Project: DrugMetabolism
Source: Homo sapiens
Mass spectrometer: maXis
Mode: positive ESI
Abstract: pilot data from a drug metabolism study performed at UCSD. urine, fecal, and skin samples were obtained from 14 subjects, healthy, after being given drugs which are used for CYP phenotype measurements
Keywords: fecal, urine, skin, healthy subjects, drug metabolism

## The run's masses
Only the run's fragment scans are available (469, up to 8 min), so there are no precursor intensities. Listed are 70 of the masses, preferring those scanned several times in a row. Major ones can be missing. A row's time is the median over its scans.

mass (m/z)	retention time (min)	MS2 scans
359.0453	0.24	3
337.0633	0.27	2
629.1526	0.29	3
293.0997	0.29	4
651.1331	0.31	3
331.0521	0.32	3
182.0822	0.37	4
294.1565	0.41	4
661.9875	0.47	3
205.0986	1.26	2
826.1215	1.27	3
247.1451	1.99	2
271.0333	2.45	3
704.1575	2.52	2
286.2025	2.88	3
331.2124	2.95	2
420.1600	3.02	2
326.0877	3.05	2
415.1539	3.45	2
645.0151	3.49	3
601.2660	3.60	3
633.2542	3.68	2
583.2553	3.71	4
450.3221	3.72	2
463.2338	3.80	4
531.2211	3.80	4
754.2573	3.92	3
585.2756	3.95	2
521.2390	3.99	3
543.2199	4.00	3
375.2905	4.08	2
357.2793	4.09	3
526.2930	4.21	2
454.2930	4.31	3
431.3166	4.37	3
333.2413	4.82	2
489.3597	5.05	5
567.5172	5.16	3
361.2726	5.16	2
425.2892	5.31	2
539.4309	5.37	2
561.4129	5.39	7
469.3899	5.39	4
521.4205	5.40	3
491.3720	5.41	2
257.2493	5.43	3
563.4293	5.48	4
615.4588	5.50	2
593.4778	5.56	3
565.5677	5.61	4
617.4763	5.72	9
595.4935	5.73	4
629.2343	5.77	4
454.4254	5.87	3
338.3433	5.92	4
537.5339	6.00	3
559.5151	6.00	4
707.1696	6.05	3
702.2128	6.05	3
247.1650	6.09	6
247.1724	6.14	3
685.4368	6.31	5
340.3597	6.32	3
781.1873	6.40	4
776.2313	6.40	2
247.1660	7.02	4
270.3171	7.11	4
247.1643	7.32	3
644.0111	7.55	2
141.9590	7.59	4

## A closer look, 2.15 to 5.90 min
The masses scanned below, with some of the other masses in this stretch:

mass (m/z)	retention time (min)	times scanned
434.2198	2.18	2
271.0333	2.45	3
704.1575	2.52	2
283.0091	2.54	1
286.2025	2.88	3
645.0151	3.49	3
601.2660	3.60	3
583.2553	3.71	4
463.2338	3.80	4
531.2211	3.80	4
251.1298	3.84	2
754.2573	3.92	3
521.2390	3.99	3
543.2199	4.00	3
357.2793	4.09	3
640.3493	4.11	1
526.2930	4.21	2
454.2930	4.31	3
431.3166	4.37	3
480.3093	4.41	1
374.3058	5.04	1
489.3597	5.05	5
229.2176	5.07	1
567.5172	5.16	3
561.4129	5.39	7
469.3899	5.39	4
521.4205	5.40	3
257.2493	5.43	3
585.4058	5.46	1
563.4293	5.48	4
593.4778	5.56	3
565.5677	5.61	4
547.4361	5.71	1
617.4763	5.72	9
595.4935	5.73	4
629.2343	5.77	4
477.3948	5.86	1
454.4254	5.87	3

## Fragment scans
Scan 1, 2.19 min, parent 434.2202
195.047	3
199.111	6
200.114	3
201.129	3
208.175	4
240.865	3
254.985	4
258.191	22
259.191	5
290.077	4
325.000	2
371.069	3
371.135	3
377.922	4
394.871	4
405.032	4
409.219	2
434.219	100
Tentative composition C23H32NO7+. A better scan would help confirm this.

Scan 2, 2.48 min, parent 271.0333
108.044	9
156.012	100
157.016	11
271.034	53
Neutral formula C9H10N4O2S2 ([M+H]+); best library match sulfamethizole, SMILES Cc1nnc(NS(=O)(=O)c2ccc(N)cc2)s1. Class: Benzene and substituted derivatives.
Peaks: m/z 271.034 C9H11N4O2S2+ (precursor); m/z 156.012 C6H6NO2S+; m/z 108.044 C6H6NO+

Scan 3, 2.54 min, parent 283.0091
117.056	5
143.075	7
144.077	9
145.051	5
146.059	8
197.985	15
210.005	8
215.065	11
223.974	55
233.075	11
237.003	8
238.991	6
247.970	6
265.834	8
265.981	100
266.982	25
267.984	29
Likely formula C11H11BrN2O2 ([M+H]+, ion C11H12BrN2O2+).

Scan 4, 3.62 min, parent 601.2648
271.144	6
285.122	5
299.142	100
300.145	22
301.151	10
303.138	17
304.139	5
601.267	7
Ion formula C33H37N4O7+; adduct and structure open. Confidence 0.95. Likely class: Tetrapyrroles and derivatives.
Peaks: m/z 601.267 C33H37N4O7+ (precursor); m/z 303.138 C21H19O2+; m/z 299.142 C22H19O+; m/z 285.122 C16H17N2O3+

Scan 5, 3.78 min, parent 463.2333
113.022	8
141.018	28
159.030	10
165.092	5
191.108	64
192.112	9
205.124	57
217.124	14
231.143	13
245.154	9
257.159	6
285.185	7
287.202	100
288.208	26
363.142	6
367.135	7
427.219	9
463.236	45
Ion formula C25H35O8+; adduct and structure open. Confidence 0.98.
Peaks: m/z 463.236 C25H35O8+ (precursor); m/z 367.135 C18H23O8+; m/z 363.142 C19H23O7+; m/z 287.202 C19H27O2+; m/z 285.185 C19H25O2+; m/z 245.154 C16H21O2+; m/z 191.108 C12H15O2+; m/z 165.092 C10H13O2+; m/z 141.018 C6H5O4+; m/z 113.022 C5H5O3+

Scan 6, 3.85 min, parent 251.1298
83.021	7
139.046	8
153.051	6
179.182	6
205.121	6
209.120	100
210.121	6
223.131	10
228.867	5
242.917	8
Ion formula C14H19O4+; adduct and structure open. A better scan would help confirm this. Some main peaks are unassigned, so the spectrum may be mixed.

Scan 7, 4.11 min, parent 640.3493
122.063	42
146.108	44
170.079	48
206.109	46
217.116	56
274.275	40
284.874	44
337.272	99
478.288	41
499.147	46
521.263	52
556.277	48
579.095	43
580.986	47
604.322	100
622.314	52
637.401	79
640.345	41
Tentatively CCCCCC=CCC=CCCCCCCCC(=O)OCC(O)COP(=O)(O)OCCNCC1(O)OCC(O)C(O)C1O or a related isomer (C29H54NO12P, [M+H]+). A better scan would help confirm this. Confidence 0.50.
Candidates for C29H54NO12P [M+H]+, with the chance of each: 0.36 CCCCCC=CCC=CCCCCCCCC(=O)OCC(O)COP(=O)(O)OCCNCC1(O)OCC(O)C(O)C1O; 0.22 CCCCCC=CCC=CCCCCCCCC(=O)OC(CO)COP(=O)(O)OCCNCC1(O)OCC(O)C(O)C1O; 0.05 Hexosyl LPE 18:2, CCCCCC=CCC=CCCCCCCCC(=O)OC(CO)COP(=O)(O)OCCNC1OC(CO)C(O)C(O)C1O; 0.37 something else
Peaks: m/z 640.345 C29H55NO12P+ (precursor); m/z 604.322 C29H51NO10P+; m/z 521.263 C28H42O7P+; m/z 478.288 C23H45NO7P+; m/z 337.272 C21H37O3+; m/z 274.275 C16H36NO2+; m/z 170.079 C8H12NO3+

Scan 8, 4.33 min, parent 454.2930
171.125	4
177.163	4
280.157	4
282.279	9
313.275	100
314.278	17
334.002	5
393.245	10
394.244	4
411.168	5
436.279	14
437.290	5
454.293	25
Fragments are those of a lysophosphatidylethanolamine. Mass fits LPE 16:0, C21H44NO7P, as [M+H]+. Branching and the place of the chain on the backbone are not determined.
Peaks: m/z 454.293 C21H45NO7P+ (precursor); m/z 436.279 C21H43NO6P+; m/z 313.275 C19H37O3+; m/z 282.279 C18H36NO+; m/z 177.163 C13H21+

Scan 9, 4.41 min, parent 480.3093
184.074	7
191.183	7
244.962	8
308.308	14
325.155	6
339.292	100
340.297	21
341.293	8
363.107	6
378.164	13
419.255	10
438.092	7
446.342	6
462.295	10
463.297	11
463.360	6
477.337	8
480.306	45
Ion formula C23H47NO7P+; adduct and structure open.

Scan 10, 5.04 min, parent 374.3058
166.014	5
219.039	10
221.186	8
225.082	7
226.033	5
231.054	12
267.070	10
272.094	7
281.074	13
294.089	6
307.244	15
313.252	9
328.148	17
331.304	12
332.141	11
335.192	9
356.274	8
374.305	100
Tentative composition C22H41NNaO2+. This ion alone may not settle the call.

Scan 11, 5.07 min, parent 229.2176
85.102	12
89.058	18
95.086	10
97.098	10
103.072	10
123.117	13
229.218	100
Ion formula C14H29O2+; adduct and structure open. Confidence 0.99.
Peaks: m/z 229.218 C14H29O2+ (precursor); m/z 123.117 C9H15+; m/z 95.086 C7H11+; m/z 85.102 C6H13+

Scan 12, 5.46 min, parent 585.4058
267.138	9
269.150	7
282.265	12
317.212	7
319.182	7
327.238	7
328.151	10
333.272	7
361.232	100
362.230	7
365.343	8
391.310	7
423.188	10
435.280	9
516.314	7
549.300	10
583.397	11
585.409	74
Tentative composition C34H58NaO6+. This ion alone may not settle the call. Confidence 0.63.
Peaks: m/z 585.409 C34H58NaO6+ (precursor); m/z 365.343 C24H45O2+; m/z 333.272 C20H38NaO2+; m/z 317.212 C20H29O3+; m/z 267.138 C18H19O2+

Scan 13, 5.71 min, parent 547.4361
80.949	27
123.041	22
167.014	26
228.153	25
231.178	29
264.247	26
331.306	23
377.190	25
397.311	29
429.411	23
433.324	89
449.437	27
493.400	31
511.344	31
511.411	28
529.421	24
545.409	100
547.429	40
Neutral losses: H2O to 529.421, 2 H2O to 511.411, 3 H2O to 493.400.

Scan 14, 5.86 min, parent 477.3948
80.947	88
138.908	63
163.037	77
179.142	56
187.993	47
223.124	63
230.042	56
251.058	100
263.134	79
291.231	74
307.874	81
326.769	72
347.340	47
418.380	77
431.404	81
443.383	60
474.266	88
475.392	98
Tentative composition C30H53O4+. A better scan would help confirm this.

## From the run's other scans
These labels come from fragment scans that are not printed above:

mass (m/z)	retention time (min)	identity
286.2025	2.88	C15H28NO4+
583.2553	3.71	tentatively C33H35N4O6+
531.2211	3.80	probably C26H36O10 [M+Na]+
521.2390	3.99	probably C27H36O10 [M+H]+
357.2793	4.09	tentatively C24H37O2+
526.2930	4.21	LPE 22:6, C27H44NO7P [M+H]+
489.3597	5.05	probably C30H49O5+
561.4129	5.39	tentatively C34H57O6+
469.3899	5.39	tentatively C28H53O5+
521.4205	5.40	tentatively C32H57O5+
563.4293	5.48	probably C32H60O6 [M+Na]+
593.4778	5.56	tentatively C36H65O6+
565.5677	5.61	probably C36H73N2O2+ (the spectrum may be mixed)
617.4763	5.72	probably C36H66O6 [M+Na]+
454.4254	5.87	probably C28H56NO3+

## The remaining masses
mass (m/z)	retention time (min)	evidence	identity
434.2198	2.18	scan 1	tentatively C23H32NO7+
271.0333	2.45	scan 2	putatively sulfamethizole, C9H10N4O2S2 [M+H]+, often an added standard
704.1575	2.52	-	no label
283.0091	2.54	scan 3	probably C11H11BrN2O2 [M+H]+
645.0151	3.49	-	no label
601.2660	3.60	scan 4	C33H37N4O7+
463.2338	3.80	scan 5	C25H35O8+
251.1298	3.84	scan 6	probably C14H19O4+ (the spectrum may be mixed)
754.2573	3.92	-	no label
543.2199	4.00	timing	probably [M+Na]+ of the molecule that gives 521.2390 (C27H36O10)
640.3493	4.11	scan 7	tentatively CCCCCC=CCC=CCCCCCCCC(=O)OCC(O)COP(=O)(O)OCCNCC1(O)OCC(O)C(O)C1O or an isomer, C29H54NO12P [M+H]+
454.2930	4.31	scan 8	LPE 16:0, C21H44NO7P [M+H]+
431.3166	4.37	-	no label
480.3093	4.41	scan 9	probably C23H47NO7P+
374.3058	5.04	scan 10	tentatively C22H41NNaO2+
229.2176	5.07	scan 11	C14H29O2+
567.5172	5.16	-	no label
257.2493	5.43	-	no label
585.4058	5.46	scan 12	tentatively C34H58NaO6+
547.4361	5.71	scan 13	no label
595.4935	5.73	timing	probably [M+H]+ of the molecule that gives 617.4763 (C36H66O6)
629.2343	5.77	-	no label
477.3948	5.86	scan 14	tentatively C30H53O4+

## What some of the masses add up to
- At 3.99 min, 2 masses probably come from one molecule, C27H36O10: 521.2390 [M+H]+ and 543.2199 [M+Na]+.
- At 5.72 min, 2 masses probably come from one molecule, C36H66O6: 617.4763 [M+Na]+ and 595.4935 [M+H]+.